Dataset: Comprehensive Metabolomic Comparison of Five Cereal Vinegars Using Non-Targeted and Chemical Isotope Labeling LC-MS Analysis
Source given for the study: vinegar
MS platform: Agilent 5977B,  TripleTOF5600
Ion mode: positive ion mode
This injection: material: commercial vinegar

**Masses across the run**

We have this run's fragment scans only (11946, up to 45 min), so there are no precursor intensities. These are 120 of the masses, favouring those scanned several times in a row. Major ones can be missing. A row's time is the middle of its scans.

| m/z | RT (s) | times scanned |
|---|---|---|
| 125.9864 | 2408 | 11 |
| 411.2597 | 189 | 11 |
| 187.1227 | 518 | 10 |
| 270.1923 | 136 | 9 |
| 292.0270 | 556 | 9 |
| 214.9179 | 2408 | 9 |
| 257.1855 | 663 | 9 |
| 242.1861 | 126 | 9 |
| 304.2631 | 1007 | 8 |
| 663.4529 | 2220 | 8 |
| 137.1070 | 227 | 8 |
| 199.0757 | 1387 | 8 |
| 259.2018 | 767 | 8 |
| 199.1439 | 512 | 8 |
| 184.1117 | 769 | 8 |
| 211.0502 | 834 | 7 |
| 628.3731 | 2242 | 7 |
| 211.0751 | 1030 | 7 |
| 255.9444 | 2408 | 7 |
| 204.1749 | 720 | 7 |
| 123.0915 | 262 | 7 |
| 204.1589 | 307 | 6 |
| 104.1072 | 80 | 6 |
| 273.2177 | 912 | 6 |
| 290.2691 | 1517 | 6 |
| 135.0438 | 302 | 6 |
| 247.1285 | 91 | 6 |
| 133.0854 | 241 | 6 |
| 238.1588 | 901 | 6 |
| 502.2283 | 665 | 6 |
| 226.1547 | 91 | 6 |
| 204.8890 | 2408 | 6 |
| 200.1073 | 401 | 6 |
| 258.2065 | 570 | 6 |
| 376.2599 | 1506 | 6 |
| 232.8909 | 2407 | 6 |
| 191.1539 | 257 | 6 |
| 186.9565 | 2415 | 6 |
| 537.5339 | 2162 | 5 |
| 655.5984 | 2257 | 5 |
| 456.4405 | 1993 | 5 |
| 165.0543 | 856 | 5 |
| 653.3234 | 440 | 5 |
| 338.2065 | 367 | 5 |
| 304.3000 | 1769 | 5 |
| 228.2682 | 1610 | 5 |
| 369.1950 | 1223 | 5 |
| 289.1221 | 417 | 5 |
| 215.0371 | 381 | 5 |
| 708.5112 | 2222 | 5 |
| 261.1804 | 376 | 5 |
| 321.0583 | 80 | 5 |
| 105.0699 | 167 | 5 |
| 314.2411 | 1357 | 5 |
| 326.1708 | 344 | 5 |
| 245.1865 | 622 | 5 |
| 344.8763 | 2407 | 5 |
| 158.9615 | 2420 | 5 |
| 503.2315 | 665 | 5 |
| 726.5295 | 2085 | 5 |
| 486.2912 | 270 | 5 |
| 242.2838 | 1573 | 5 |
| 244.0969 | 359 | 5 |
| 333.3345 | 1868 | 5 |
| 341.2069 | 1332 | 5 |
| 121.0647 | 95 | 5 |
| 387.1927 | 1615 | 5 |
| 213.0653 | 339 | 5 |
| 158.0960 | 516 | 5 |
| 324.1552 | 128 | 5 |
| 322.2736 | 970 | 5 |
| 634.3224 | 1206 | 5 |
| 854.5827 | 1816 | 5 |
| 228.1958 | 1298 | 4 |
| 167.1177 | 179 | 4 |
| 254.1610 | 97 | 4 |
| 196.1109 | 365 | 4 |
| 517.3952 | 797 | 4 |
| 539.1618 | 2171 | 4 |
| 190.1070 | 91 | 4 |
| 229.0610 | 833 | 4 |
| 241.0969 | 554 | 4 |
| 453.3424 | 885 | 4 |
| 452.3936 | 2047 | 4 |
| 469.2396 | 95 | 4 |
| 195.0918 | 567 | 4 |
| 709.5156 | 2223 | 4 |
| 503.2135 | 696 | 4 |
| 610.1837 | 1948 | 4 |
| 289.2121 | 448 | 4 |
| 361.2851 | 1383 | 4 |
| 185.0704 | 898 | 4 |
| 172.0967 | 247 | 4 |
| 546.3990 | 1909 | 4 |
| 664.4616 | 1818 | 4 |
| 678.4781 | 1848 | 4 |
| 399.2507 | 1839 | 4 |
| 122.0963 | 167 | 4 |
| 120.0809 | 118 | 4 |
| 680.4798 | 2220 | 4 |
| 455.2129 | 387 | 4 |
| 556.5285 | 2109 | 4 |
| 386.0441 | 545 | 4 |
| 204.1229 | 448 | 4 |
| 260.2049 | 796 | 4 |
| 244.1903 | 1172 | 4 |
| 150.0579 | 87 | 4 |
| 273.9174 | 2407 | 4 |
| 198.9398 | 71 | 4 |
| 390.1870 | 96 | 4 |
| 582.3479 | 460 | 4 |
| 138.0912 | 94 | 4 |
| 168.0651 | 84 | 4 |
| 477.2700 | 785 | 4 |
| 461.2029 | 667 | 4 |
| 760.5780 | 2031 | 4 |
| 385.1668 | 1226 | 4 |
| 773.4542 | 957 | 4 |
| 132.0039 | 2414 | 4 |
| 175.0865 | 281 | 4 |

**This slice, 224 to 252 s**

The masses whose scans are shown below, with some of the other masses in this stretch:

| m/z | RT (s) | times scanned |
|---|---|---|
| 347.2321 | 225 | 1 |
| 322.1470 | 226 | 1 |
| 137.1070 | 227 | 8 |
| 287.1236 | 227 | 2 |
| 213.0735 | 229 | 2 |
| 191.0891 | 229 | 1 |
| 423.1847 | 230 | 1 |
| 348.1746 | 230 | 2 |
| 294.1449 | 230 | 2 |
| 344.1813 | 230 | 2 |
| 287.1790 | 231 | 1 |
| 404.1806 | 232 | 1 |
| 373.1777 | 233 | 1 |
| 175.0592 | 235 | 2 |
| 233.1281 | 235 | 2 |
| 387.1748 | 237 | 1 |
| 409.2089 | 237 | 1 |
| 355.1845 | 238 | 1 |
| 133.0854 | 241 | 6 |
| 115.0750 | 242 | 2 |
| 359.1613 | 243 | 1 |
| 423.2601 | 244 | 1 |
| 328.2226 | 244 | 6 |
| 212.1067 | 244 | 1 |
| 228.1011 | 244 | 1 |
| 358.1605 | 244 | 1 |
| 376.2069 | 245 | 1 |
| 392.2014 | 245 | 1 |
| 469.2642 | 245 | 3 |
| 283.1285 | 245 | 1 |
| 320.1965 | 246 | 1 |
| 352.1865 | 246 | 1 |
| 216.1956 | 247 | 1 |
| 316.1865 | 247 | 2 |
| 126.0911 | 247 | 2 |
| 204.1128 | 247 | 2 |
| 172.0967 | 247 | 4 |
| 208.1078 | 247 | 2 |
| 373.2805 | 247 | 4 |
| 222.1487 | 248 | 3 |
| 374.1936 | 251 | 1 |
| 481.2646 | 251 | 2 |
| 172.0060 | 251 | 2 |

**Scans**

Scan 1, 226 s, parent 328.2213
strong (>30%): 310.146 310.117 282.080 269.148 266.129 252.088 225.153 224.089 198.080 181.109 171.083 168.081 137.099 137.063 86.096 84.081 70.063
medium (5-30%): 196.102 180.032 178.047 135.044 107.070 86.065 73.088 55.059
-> Ion formula probably C16H30N3O4+. Another ion of the same compound would help confirm this.

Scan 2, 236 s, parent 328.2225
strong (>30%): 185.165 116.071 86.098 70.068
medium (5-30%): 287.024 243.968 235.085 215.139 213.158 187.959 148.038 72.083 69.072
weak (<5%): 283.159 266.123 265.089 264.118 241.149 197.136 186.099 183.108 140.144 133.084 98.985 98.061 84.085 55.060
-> Ion formula probably C16H30N3O4+. Another ion of the same compound would help confirm this.

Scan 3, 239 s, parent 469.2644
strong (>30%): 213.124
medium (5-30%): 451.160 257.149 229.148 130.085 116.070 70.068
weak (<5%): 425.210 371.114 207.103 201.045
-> Ion C22H37N4O7+, likely [M+H]+ of C22H36N4O7; structure open. Estimated probability 0.90.
Peak formulas, by exact mass:
- 213.124 = C10H17N2O3+
- 229.148 = C15H19NO+•
- 257.149 = C12H21N2O4+

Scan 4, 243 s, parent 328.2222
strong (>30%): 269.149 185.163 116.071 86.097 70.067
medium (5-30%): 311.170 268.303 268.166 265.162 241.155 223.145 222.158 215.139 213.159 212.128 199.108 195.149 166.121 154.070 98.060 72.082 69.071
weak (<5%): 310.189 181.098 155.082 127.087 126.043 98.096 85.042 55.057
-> Ion C16H30N3O4+, likely [M+H]+ of C16H29N3O4; structure open. Estimated probability 0.87.
Ranked candidates for C16H29N3O4 [M+H]+:
- Ile-Val-Pro, CCC(C)C(N)C(=O)NC(C(=O)N1CCCC1C(=O)O)C(C)C, p=14%
- Leu-Val-Pro, CC(C)CC(N)C(=O)NC(C(=O)N1CCCC1C(=O)O)C(C)C, p=14%
- Val-Ile-Pro, CCC(C)C(NC(=O)C(N)C(C)C)C(=O)N1CCCC1C(=O)O, p=8%
- not listed, p=64%
Peak formulas, by exact mass:
- 69.071 = C5H9+
- 86.097 = C5H12N+
- 98.060 = C5H8NO+
- 116.071 = C5H10NO2+
- 195.149 = C11H19N2O+
- 199.108 = C9H15N2O3+
- 212.128 = C11H18NO3+
- 213.159 = C11H21N2O2+
- 215.139 = C10H19N2O3+
- 223.145 = C12H19N2O2+
- 241.155 = C12H21N2O3+ (loss of C4H9NO)
- 268.166 = C13H22N3O3+ (loss of C3H8O)
- 269.149 = C13H21N2O4+ (loss of C3H9N)

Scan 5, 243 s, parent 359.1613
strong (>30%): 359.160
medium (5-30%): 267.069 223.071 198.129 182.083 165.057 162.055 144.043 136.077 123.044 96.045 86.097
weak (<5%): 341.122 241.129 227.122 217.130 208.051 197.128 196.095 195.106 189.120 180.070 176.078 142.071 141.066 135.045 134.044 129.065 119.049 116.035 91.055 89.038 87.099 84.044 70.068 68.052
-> Ion formula probably C15H24N3O7+. The selected precursor is its M+1 isotope peak. Estimated probability 0.68.

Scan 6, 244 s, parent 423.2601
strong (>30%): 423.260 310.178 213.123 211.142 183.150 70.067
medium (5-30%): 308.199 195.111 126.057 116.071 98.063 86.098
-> Ion C21H35N4O5+, likely [M+H]+ of C21H34N4O5; structure open. Estimated probability 0.98. Class: Polypeptides.
Ranked candidates for C21H34N4O5 [M+H]+:
- CC(C)CC(N)C(=O)N1CCCC1C(=O)N1CCCC1C(=O)N1CCCC1C(=O)O (in silico), p=12%
- CCC(C)C(N)C(=O)N1CCCC1C(=O)N1CCCC1C(=O)N1CCCC1C(=O)O (in silico), p=9%
- not listed, p=79%
Peak formulas, by exact mass:
- 86.098 = C5H12N+
- 116.071 = C5H10NO2+
- 183.150 = C10H19N2O+
- 213.123 = C10H17N2O3+
- 310.178 = C15H24N3O4+
- 423.260 = precursor

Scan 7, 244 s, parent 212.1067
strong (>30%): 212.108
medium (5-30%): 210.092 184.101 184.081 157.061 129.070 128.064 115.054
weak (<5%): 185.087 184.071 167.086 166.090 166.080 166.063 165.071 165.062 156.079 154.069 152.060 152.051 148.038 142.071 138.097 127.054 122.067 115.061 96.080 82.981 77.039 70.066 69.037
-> Ion formula probably C14H14NO+.

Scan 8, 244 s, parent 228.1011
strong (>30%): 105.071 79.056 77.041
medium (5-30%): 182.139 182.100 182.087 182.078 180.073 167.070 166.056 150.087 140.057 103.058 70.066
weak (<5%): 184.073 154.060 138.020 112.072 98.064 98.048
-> Ion formula probably C14H14NO2+. The call may need more than this one scan. Estimated probability 0.78.
Peak formulas, by exact mass:
- 70.066 = C4H8N+
- 79.056 = C6H7+
- 105.071 = C8H9+

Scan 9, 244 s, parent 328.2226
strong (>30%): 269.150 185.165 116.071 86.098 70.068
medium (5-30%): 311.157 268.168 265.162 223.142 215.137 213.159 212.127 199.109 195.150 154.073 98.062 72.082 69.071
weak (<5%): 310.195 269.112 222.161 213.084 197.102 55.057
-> Ion C16H30N3O4+, likely [M+H]+ of C16H29N3O4; structure open. This scan alone may not settle the call. Estimated probability 0.81.
Ranked candidates for C16H29N3O4 [M+H]+:
- Ile-Val-Pro, CCC(C)C(N)C(=O)NC(C(=O)N1CCCC1C(=O)O)C(C)C, p=12%
- Leu-Val-Pro, CC(C)CC(N)C(=O)NC(C(=O)N1CCCC1C(=O)O)C(C)C, p=12%
- Val-Ile-Pro, CCC(C)C(NC(=O)C(N)C(C)C)C(=O)N1CCCC1C(=O)O, p=7%
- not listed, p=69%
Peak formulas, by exact mass:
- 116.071 = C5H10NO2+
- 185.165 = C10H21N2O+
- 195.150 = C11H19N2O+
- 199.109 = C9H15N2O3+
- 213.159 = C11H21N2O2+
- 222.161 = C12H20N3O+
- 269.150 = C13H21N2O4+ (loss of C3H9N)

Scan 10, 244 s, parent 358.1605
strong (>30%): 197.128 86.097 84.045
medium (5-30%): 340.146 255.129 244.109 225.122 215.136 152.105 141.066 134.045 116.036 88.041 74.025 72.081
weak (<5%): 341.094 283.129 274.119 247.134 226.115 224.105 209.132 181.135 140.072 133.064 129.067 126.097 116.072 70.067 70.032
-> Ion C15H24N3O7+, likely [M+H]+ of C15H23N3O7; structure open. Estimated probability 0.75.
Peak formulas, by exact mass:
- 72.081 = C4H10N+
- 84.045 = C4H6NO+
- 86.097 = C5H12N+
- 88.041 = C3H6NO2+
- 116.072 = C5H10NO2+
- 134.045 = C4H8NO4+
- 141.066 = C6H9N2O2+
- 197.128 = C10H17N2O2+
- 224.105 = C10H14N3O3+
- 225.122 = C11H17N2O3+
- 244.109 = C13H14N3O2+

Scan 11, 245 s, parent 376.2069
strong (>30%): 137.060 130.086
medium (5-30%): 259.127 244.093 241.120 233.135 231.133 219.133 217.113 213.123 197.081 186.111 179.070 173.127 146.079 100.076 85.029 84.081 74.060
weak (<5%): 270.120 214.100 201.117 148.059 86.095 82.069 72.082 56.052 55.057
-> Ion formula probably C16H30N3O7+. Estimated probability 0.61.
Peak formulas, by exact mass:
- 74.060 = C3H8NO+
- 84.081 = C5H10N+
- 85.029 = C4H5O2+
- 100.076 = C5H10NO+
- 130.086 = C6H12NO2+
- 137.060 = C8H9O2+
- 197.081 = C10H13O4+
- 213.123 = C10H17N2O3+
- 219.133 = C9H19N2O4+
- 231.133 = C10H19N2O4+
- 241.120 = C11H17N2O4+
- 244.093 = C9H14N3O5+

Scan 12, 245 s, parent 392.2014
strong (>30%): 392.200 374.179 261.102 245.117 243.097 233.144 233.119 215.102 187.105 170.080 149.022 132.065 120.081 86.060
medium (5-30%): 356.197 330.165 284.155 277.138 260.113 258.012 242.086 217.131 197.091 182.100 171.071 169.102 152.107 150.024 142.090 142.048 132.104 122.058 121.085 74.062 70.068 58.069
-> Ion C19H27N4O5+, likely [M+H]+ of C19H26N4O5; structure open. The selected precursor is its M+1 isotope peak. Estimated probability 0.72.

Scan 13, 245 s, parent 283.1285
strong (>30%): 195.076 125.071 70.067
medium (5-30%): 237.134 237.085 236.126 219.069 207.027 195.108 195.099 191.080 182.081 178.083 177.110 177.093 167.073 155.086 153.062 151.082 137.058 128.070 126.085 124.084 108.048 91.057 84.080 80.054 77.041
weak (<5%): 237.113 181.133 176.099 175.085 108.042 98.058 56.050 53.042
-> Ion C13H19N2O5+, likely [M+H]+ of C13H18N2O5; structure open. Estimated probability 0.75.
Peak formulas, by exact mass:
- 84.080 = C5H10N+
- 125.071 = C6H9N2O+
- 155.086 = C12H11+
- 181.133 = C10H17N2O+
- 182.081 = C9H12NO3+
- 195.076 = C9H11N2O3+ (loss of C4H8O2)
- 195.099 = C6H15N2O5+ (loss of C7H4)

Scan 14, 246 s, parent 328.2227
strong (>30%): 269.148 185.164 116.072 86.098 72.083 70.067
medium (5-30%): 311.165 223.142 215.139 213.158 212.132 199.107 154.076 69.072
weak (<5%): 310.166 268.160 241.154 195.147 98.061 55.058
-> Ion C16H30N3O4+, likely [M+H]+ of C16H29N3O4; structure open. This scan alone may not settle the call. Estimated probability 0.81.
Ranked candidates for C16H29N3O4 [M+H]+:
- Ile-Val-Pro, CCC(C)C(N)C(=O)NC(C(=O)N1CCCC1C(=O)O)C(C)C, p=12%
- Leu-Val-Pro, CC(C)CC(N)C(=O)NC(C(=O)N1CCCC1C(=O)O)C(C)C, p=12%
- Val-Ile-Pro, CCC(C)C(NC(=O)C(N)C(C)C)C(=O)N1CCCC1C(=O)O, p=7%
- not listed, p=69%
Peak formulas, by exact mass:
- 86.098 = C5H12N+
- 98.061 = C5H8NO+
- 116.072 = C5H10NO2+
- 185.164 = C10H21N2O+
- 199.107 = C9H15N2O3+
- 215.139 = C10H19N2O3+

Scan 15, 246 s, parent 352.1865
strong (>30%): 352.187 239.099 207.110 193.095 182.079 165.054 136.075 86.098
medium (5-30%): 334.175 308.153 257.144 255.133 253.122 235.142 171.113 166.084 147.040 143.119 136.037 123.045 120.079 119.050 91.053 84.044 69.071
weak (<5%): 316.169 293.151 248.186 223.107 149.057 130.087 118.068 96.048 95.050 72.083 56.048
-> Ion C17H26N3O5+, likely [M+H]+ of C17H25N3O5; structure open. Estimated probability 0.93. Class: Polypeptides.
Ranked candidates for C17H25N3O5 [M+H]+:
- Leu-Gly-Tyr, CC(C)CC(N)C(=O)NCC(=O)NC(Cc1ccc(O)cc1)C(=O)O, p=51%
- Ile-Gly-Tyr, CCC(C)C(N)C(=O)NCC(=O)NC(Cc1ccc(O)cc1)C(=O)O, p=7%
- Gly-Leu-Tyr, CC(C)CC(NC(=O)CN)C(=O)NC(Cc1ccc(O)cc1)C(=O)O, p=4%
- not listed, p=38%
Peak formulas, by exact mass:
- 56.048 = C3H6N+
- 69.071 = C5H9+
- 84.044 = C4H6NO+
- 119.050 = C8H7O+
- 123.045 = C7H7O2+
- 130.087 = C6H12NO2+
- 136.075 = C8H10NO+
- 143.119 = C7H15N2O+
- 147.040 = C4H7N2O4+
- 149.057 = C4H9N2O4+
- 166.084 = C4H12N3O4+
- 171.113 = C8H15N2O2+
- 223.107 = C11H15N2O3+
- 253.122 = C15H15N3O+•
- 334.175 = C17H24N3O4+ (loss of H2O)
- 352.187 = precursor

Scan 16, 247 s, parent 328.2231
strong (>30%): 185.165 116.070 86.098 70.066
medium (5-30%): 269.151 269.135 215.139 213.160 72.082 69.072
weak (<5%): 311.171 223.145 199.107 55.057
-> Ion C16H30N3O4+, likely [M+H]+ of C16H29N3O4; structure open. Estimated probability 0.96.
Ranked candidates for C16H29N3O4 [M+H]+:
- Ile-Val-Pro, CCC(C)C(N)C(=O)NC(C(=O)N1CCCC1C(=O)O)C(C)C, p=10%
- Val-Ile-Pro, CCC(C)C(NC(=O)C(N)C(C)C)C(=O)N1CCCC1C(=O)O, p=8%
- Leu-Val-Pro, CC(C)CC(N)C(=O)NC(C(=O)N1CCCC1C(=O)O)C(C)C, p=6%
- Val-Leu-Pro, CC(C)CC(NC(=O)C(N)C(C)C)C(=O)N1CCCC1C(=O)O, p=4%
- not listed, p=72%
Peak formulas, by exact mass:
- 70.066 = C4H8N+
- 72.082 = C4H10N+
- 86.098 = C5H12N+
- 116.070 = C5H10NO2+
- 185.165 = C10H21N2O+
- 213.160 = C11H21N2O2+
- 215.139 = C10H19N2O3+
- 269.151 = C13H21N2O4+ (loss of C3H9N)

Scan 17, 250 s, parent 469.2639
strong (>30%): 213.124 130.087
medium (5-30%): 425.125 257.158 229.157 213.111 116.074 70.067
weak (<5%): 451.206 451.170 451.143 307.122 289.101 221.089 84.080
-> Ion C22H37N4O7+, likely [M+H]+ of C22H36N4O7; structure open. Estimated probability 0.90.
Peak formulas, by exact mass:
- 130.087 = C6H12NO2+
- 213.124 = C10H17N2O3+

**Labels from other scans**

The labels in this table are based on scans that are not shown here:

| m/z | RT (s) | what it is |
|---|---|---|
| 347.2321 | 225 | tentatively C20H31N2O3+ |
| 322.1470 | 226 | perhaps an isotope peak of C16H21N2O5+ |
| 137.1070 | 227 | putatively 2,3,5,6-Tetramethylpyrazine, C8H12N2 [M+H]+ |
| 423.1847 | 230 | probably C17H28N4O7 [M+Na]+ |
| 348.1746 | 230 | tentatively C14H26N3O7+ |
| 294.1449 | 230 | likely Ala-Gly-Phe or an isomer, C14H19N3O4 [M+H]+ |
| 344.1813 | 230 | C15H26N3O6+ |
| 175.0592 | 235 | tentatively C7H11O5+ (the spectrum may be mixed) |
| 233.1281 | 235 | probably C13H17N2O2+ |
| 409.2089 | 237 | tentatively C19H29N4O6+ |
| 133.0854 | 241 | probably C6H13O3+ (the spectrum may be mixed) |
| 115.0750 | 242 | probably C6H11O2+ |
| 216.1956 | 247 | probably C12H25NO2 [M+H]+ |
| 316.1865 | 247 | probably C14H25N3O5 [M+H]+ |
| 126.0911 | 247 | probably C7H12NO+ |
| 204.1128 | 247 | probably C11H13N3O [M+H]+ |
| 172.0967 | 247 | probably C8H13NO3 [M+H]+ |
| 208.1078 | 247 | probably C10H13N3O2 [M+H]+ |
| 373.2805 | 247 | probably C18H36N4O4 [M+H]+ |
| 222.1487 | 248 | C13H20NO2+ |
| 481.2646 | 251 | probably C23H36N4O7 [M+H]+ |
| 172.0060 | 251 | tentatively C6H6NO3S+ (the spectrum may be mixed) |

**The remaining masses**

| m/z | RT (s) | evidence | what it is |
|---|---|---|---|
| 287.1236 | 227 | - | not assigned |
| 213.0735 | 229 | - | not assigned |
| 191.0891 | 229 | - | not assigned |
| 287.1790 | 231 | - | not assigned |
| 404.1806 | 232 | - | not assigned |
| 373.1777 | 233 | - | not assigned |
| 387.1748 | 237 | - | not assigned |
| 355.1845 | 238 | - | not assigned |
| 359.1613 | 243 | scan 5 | perhaps an isotope peak of C15H24N3O7+ |
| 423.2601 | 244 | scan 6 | probably C21H34N4O5 [M+H]+ |
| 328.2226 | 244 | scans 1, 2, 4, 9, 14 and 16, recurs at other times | probably C16H29N3O4 [M+H]+ (perhaps background, or a peak's tail) |
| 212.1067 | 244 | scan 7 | tentatively C14H14NO+ |
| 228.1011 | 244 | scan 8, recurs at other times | tentatively C14H14NO2+ (perhaps background, or a peak's tail) |
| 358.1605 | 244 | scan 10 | probably C15H23N3O7 [M+H]+ |
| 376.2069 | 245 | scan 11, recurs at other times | tentatively C16H30N3O7+ (perhaps background, or a peak's tail) |
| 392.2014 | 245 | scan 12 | perhaps an isotope peak of C19H27N4O5+ |
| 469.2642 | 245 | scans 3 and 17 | probably C22H36N4O7 [M+H]+ |
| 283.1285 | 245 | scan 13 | probably C13H18N2O5 [M+H]+ |
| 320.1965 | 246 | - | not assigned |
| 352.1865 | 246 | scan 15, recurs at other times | probably C17H25N3O5 [M+H]+ (perhaps background, or a peak's tail) |
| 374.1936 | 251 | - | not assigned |